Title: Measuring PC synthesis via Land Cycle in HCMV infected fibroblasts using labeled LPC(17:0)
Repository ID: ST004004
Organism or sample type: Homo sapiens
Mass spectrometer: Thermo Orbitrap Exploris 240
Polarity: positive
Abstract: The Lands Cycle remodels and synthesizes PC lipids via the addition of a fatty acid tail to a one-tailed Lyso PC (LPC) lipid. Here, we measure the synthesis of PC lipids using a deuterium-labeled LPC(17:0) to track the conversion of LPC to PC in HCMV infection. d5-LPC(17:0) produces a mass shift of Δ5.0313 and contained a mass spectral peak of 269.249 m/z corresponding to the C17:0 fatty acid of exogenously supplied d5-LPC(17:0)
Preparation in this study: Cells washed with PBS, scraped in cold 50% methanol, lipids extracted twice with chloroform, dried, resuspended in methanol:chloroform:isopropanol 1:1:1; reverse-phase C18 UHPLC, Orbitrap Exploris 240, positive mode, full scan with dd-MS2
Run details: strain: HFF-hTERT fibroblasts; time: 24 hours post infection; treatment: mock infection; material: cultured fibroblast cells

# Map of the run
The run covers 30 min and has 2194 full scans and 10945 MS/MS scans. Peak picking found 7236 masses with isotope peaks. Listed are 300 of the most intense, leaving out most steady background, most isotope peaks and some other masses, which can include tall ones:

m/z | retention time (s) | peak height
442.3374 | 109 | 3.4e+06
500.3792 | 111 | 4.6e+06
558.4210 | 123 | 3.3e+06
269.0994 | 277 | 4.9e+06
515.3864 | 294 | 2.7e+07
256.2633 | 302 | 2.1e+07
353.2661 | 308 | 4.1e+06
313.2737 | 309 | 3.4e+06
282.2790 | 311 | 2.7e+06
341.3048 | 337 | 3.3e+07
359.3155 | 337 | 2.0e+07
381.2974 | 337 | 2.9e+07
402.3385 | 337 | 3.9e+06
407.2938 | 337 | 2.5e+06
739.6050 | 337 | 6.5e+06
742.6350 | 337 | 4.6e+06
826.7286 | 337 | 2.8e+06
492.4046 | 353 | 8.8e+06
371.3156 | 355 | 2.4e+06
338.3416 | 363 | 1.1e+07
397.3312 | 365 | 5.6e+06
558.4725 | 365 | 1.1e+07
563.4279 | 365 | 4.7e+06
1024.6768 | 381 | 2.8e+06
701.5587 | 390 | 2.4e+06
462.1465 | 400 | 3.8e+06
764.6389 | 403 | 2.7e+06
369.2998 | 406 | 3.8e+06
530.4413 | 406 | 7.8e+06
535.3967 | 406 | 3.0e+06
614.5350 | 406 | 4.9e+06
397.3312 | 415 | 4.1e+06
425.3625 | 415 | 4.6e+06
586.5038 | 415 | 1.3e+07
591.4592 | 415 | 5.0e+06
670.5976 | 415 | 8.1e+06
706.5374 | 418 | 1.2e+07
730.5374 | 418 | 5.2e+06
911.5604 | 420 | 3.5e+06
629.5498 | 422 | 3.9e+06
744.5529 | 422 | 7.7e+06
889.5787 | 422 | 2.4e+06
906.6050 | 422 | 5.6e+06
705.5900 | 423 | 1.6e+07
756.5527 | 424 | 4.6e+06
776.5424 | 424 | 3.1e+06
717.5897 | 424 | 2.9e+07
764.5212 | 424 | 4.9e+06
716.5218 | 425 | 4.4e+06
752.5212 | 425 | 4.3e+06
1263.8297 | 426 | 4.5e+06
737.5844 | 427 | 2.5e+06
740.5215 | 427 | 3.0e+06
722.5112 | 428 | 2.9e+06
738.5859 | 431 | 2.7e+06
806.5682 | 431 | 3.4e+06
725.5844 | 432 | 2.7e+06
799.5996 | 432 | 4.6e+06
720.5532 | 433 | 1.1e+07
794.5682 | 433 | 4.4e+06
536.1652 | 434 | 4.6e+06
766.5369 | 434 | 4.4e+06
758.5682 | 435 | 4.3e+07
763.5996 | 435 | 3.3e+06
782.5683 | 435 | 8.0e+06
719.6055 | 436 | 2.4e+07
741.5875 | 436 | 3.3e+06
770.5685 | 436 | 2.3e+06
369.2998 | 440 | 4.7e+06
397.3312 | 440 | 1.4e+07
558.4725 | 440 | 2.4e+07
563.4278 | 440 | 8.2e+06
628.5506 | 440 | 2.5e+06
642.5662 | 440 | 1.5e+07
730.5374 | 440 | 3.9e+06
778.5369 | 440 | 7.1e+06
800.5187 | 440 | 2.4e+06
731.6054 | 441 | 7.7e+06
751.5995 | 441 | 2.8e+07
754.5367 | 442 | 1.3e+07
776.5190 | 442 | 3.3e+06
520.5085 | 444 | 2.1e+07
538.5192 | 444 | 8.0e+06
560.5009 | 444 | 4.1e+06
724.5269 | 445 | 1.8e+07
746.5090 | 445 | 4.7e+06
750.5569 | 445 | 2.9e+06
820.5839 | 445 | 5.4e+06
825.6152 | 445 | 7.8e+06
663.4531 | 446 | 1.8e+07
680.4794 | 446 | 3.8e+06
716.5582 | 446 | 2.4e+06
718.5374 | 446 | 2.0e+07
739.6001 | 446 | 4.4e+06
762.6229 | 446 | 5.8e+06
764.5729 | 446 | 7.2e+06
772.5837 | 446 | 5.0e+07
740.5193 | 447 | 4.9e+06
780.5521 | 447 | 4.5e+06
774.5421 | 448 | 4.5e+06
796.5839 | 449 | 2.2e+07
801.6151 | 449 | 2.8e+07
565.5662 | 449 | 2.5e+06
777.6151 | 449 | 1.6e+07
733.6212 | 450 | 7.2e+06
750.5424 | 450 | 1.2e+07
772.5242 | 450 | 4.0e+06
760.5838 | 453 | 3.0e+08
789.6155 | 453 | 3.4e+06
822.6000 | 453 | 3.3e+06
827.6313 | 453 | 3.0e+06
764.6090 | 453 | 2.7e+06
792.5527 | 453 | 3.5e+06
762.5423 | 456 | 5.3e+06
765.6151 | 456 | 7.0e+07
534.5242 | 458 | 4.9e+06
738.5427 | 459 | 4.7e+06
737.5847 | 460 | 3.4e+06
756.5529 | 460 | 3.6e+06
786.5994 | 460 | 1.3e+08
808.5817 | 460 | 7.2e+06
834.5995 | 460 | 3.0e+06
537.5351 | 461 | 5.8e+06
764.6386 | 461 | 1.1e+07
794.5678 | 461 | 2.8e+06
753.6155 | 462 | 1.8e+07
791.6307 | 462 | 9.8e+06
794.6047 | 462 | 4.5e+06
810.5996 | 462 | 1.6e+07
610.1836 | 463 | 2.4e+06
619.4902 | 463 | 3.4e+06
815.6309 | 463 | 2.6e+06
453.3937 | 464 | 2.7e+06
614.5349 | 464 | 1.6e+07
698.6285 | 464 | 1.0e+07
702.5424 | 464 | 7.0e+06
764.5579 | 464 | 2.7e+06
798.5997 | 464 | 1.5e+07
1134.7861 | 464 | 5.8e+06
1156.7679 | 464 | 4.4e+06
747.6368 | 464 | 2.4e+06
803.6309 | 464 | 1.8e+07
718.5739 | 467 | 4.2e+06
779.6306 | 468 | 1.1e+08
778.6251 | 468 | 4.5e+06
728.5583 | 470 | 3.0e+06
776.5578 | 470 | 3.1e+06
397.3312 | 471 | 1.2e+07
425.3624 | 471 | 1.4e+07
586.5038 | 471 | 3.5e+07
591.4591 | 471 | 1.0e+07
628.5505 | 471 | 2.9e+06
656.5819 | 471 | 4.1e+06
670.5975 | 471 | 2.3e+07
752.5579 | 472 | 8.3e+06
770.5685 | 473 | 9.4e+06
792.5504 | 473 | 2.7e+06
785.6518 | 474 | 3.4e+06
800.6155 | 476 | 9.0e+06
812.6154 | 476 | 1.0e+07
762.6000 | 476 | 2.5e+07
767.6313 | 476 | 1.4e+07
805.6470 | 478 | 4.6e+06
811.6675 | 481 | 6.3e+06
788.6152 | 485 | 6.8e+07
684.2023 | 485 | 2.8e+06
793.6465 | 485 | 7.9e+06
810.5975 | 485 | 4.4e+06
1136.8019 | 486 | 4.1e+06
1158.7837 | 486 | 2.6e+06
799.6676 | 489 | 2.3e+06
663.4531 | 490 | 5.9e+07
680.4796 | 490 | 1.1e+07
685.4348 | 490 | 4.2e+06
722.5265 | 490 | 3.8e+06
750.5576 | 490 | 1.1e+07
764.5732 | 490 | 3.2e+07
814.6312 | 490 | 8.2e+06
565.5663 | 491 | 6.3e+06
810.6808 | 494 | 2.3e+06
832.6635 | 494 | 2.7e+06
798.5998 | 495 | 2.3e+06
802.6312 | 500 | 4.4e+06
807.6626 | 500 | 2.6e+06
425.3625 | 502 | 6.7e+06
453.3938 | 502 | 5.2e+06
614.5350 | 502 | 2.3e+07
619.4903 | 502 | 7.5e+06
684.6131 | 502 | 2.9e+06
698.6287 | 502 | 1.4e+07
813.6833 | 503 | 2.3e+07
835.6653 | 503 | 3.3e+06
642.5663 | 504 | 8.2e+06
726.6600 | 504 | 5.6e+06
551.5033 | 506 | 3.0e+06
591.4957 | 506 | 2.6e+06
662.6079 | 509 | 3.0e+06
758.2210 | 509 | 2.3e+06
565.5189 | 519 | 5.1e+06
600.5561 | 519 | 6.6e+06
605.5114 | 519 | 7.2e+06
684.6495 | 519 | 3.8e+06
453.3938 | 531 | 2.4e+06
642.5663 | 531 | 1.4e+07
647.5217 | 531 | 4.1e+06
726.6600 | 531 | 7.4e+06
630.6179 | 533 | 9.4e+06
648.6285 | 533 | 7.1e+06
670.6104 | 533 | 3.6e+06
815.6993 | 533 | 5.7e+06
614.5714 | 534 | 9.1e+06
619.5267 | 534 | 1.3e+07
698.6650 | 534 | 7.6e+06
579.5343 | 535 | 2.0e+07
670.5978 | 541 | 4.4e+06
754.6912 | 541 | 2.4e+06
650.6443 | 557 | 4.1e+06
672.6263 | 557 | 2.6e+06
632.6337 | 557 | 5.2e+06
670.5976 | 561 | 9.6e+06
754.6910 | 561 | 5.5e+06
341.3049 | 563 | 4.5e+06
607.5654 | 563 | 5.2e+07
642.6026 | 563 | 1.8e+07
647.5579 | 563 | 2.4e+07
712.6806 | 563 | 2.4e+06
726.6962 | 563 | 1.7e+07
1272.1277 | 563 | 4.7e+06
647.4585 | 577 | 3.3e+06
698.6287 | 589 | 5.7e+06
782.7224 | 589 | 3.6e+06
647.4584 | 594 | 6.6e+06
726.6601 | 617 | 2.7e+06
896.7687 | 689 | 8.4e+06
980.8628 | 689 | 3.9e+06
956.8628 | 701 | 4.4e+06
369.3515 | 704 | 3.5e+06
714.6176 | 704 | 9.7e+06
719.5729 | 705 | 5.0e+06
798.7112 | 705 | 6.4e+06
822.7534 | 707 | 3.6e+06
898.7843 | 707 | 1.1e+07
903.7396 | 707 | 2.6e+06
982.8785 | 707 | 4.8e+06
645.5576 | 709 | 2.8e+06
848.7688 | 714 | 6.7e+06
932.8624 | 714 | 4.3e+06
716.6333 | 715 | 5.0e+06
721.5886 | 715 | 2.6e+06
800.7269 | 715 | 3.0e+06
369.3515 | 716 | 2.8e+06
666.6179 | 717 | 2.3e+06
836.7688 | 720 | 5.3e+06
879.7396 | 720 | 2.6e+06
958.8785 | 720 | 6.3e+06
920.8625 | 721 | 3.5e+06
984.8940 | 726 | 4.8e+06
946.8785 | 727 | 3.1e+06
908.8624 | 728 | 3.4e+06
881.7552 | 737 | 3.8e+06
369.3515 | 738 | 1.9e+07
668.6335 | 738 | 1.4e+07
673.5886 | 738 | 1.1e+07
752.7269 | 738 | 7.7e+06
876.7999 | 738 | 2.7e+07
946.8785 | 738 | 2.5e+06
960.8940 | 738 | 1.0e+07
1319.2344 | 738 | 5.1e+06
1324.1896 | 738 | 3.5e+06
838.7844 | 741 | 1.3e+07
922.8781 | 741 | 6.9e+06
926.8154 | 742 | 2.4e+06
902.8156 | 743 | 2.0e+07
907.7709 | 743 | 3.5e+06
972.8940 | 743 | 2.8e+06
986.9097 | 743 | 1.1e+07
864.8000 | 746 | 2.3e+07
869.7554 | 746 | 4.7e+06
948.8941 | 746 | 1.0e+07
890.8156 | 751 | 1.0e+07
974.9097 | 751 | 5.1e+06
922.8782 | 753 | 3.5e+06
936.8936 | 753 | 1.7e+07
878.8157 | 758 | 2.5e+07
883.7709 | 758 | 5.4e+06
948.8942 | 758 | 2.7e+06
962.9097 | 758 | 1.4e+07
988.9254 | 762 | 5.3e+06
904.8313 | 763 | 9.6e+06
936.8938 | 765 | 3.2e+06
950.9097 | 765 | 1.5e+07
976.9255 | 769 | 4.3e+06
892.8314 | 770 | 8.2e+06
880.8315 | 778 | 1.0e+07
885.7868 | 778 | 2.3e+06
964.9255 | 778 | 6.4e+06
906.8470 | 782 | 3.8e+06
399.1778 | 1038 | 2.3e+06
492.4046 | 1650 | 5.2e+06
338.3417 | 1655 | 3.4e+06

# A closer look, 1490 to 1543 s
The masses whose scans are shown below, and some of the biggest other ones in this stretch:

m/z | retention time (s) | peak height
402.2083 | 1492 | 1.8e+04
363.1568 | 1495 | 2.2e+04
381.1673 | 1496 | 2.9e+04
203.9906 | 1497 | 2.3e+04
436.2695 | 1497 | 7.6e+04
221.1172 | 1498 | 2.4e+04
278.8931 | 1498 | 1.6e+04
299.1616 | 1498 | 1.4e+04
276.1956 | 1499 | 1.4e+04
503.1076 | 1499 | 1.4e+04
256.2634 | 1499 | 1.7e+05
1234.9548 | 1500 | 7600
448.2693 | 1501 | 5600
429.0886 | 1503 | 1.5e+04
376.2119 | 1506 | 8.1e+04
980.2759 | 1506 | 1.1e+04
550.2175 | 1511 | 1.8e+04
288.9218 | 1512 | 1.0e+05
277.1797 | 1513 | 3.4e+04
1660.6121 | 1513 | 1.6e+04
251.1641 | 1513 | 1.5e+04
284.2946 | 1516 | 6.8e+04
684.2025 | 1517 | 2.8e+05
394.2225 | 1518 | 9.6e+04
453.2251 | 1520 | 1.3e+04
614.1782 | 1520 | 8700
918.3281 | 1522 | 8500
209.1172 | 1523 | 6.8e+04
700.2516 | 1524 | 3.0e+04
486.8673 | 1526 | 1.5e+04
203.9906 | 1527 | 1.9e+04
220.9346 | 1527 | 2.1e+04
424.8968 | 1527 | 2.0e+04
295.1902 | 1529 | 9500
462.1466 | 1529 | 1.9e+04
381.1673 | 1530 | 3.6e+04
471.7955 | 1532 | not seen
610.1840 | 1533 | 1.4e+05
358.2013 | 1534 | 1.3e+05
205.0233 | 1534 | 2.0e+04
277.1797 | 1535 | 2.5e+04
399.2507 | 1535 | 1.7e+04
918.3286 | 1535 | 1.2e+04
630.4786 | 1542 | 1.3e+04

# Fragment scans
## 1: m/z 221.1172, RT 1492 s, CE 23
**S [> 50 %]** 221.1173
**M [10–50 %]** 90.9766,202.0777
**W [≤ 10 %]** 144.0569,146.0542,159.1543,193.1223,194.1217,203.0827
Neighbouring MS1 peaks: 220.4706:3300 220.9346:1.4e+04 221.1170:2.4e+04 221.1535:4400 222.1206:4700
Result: Tentative composition C13H17O3+. May be an in-source fragment.

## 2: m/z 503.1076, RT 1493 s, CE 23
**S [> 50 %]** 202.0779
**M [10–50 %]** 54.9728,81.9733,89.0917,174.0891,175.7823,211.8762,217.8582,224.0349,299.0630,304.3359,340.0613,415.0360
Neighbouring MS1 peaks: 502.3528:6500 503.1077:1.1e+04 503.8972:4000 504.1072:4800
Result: Reads as siloxane background ion. A better scan would help confirm this.

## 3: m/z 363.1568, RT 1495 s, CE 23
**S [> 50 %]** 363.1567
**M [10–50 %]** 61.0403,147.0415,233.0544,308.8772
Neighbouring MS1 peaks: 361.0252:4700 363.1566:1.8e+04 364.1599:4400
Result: Tentative composition C21H24NaO4+. This ion alone may not settle the call.

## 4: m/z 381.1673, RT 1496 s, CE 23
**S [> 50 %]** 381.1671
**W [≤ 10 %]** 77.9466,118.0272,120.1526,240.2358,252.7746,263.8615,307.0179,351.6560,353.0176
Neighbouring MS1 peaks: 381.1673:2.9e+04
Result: The ion is C21H26NaO5+. A better scan would help confirm this.

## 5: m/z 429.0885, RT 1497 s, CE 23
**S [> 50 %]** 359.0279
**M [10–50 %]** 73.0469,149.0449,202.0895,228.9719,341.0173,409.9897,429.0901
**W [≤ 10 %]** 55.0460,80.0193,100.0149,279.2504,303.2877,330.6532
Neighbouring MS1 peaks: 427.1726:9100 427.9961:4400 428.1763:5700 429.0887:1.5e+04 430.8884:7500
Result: Reads as siloxane background ion.

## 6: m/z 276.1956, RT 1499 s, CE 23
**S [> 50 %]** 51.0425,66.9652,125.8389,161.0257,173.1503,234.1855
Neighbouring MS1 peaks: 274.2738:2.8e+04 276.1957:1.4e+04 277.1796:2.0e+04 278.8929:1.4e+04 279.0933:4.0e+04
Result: Ion C17H26NO2+, likely [M+H]+ of C17H25NO2; structure open. Much of the strong signal is not assigned to this ion.

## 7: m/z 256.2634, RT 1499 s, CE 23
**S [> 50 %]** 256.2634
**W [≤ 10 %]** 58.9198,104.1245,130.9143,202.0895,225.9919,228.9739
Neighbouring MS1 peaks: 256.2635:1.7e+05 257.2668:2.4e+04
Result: Tentative composition C16H34NO+.

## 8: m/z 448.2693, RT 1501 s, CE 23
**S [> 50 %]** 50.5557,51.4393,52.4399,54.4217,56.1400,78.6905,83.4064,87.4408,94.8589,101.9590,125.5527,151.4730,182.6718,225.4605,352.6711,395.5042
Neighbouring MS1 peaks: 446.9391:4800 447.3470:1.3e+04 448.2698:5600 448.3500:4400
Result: Tentative composition C25H38NO6+. A better scan would help confirm this. Much of the strong signal is not assigned to this ion.

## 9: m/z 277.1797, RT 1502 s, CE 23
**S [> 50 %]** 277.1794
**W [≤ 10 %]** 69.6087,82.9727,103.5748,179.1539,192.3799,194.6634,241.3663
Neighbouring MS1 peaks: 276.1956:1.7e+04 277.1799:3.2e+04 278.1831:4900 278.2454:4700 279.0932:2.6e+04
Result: Tentative composition C17H25O3+. A better scan would help confirm this.

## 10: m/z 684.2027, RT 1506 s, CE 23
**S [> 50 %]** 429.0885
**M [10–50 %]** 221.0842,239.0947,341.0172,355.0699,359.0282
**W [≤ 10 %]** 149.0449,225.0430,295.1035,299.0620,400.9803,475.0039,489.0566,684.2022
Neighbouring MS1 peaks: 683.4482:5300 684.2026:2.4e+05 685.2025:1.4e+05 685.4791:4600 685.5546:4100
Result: Reads as siloxane background ion.

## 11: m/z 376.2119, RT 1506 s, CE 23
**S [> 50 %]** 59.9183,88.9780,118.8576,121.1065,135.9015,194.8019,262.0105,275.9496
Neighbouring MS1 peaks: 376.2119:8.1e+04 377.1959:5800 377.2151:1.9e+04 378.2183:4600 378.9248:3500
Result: Tentative composition C21H30NO5+. This ion alone may not settle the call. Much of the strong signal is not assigned to this ion.

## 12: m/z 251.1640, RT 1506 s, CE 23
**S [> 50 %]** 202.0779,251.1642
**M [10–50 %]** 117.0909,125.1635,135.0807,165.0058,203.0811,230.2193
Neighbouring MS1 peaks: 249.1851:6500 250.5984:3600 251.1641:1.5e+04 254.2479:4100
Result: Tentative composition C15H23O3+.

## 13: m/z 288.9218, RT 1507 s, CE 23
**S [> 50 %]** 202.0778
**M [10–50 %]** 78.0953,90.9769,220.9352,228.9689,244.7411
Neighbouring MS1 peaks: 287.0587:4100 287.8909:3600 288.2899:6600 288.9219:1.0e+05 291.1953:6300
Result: Reads as inorganic or metal-containing ion.

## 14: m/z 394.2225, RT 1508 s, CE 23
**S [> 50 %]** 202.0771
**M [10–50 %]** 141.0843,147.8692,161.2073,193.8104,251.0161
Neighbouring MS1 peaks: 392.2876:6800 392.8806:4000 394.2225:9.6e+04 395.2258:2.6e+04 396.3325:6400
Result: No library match. Candidate ion formulas, none certain: C21H32NO6+, score 0.12.

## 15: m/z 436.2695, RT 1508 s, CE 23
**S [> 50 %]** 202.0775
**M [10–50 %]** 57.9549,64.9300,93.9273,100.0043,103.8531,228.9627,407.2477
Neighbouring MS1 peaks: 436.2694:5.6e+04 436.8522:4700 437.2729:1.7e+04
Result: Tentative composition C24H38NO6+. This ion alone may not settle the call.

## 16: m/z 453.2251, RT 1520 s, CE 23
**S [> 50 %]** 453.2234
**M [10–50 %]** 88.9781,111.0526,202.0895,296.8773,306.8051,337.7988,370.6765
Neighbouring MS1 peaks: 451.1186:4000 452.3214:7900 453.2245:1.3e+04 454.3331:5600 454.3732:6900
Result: Tentative composition C25H34NaO6+. A better scan would help confirm this. Much of the strong signal is not assigned to this ion.

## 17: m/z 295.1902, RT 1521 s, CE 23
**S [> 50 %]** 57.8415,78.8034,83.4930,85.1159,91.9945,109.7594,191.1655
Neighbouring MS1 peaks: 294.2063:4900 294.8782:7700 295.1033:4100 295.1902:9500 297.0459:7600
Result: Tentative composition C17H27O4+. Much of the strong signal is not assigned to this ion. The spectrum may be mixed.

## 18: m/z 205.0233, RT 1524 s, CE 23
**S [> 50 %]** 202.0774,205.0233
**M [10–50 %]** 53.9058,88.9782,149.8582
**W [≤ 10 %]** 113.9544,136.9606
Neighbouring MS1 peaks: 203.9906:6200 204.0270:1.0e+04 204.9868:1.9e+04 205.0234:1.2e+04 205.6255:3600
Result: Reads as inorganic or metal-containing ion. The spectrum may be mixed.

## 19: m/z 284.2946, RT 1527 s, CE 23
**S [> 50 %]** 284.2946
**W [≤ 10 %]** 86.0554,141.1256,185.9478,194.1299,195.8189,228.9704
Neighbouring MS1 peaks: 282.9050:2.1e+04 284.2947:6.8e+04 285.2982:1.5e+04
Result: Tentative composition C18H38NO+.

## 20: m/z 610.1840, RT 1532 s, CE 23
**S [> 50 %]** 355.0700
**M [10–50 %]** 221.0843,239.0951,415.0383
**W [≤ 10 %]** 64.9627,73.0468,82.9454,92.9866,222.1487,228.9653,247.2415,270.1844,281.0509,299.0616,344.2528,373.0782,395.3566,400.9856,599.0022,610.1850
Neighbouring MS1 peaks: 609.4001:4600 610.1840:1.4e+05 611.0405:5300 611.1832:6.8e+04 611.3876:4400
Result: Reads as siloxane background ion.

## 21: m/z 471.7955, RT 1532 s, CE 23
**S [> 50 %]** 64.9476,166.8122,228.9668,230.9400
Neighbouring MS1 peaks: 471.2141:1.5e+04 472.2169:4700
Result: Reads as inorganic or metal-containing ion.

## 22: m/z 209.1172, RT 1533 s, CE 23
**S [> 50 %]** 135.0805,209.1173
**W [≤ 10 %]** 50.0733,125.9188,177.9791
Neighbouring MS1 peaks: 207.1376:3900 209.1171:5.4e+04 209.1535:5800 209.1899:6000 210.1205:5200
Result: Ion C12H17O3+, likely [M+H]+ of C12H16O3; structure open.
Peak assignments:
- 135.0805 = C9H11O+ (loss of C3H6O2)
- 209.1173 = precursor

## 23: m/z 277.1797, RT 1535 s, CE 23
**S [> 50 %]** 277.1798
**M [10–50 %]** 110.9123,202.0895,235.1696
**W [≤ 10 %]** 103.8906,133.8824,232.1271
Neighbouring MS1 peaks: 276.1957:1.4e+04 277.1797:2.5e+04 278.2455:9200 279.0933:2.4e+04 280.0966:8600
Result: Tentative composition C17H25O3+. A better scan would help confirm this.

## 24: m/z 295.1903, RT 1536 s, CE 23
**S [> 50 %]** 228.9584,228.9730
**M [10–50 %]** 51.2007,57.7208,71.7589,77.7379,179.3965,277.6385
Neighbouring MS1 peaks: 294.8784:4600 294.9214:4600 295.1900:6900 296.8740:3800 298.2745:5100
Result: Tentative composition C17H27O4+. A better scan would help confirm this. Much of the strong signal is not assigned to this ion. The spectrum may be mixed.

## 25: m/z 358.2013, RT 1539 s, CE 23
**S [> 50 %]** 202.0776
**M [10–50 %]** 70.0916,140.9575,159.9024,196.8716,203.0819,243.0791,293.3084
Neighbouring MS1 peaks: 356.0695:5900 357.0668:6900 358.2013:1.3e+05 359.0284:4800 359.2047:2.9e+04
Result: Tentative composition C21H28NO4+. This ion alone may not settle the call. Much of the strong signal is not assigned to this ion.

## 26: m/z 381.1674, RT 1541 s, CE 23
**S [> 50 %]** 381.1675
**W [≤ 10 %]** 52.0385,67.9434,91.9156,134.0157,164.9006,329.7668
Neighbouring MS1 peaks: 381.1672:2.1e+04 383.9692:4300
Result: Tentative composition C21H26NaO5+. This ion alone may not settle the call.

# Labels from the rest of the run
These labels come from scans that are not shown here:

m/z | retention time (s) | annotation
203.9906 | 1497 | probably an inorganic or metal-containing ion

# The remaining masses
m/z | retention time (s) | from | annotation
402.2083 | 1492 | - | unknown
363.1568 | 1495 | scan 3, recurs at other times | tentatively C21H24NaO4+ (perhaps background, or a peak's tail)
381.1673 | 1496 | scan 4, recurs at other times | probably C21H26NaO5+ (perhaps background, or a peak's tail)
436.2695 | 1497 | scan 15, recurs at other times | tentatively C24H38NO6+ (perhaps background, or a peak's tail)
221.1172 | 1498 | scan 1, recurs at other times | tentatively C13H17O3+ (perhaps background, or a peak's tail)
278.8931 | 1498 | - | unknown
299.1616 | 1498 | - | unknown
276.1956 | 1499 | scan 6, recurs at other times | probably C17H25NO2 [M+H]+ (the spectrum may be mixed) (perhaps background, or a peak's tail)
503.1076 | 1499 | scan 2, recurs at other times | probably a siloxane background ion (perhaps background, or a peak's tail)
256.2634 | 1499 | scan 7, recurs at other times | tentatively C16H34NO+ (perhaps background, or a peak's tail)
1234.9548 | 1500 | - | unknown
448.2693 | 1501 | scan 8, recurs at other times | tentatively C25H38NO6+ (the spectrum may be mixed) (perhaps background, or a peak's tail)
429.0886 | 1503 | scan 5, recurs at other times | probably a siloxane background ion (perhaps background, or a peak's tail)
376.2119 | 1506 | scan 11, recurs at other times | tentatively C21H30NO5+ (the spectrum may be mixed) (perhaps background, or a peak's tail)
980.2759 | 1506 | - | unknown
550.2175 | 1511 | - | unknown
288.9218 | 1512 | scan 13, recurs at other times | probably an inorganic or metal-containing ion (perhaps background, or a peak's tail)
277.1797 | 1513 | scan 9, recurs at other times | tentatively C17H25O3+ (perhaps background, or a peak's tail)
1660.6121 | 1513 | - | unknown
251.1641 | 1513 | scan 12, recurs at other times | tentatively C15H23O3+ (perhaps background, or a peak's tail)
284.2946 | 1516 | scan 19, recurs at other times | tentatively C18H38NO+ (perhaps background, or a peak's tail)
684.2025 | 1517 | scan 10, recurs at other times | probably a siloxane background ion (perhaps background, or a peak's tail)
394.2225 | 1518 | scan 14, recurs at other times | unknown (perhaps background, or a peak's tail)
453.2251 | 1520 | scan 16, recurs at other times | tentatively C25H34NaO6+ (the spectrum may be mixed) (perhaps background, or a peak's tail)
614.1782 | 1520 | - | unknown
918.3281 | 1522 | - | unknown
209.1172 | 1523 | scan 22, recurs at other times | probably C12H16O3 [M+H]+ (perhaps background, or a peak's tail)
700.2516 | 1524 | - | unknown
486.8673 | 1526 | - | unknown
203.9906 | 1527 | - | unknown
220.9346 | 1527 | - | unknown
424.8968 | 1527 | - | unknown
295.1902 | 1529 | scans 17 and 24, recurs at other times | tentatively C17H27O4+ (the spectrum may be mixed) (perhaps background, or a peak's tail)
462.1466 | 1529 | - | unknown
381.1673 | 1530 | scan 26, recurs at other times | tentatively C21H26NaO5+ (perhaps background, or a peak's tail)
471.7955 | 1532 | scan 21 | probably an inorganic or metal-containing ion (not in the survey scan, so doubtful)
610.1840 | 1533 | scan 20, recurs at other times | probably a siloxane background ion (perhaps background, or a peak's tail)
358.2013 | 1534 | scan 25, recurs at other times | tentatively C21H28NO4+ (the spectrum may be mixed) (perhaps background, or a peak's tail)
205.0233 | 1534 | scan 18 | probably an inorganic or metal-containing ion
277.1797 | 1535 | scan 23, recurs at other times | tentatively C17H25O3+ (perhaps background, or a peak's tail)
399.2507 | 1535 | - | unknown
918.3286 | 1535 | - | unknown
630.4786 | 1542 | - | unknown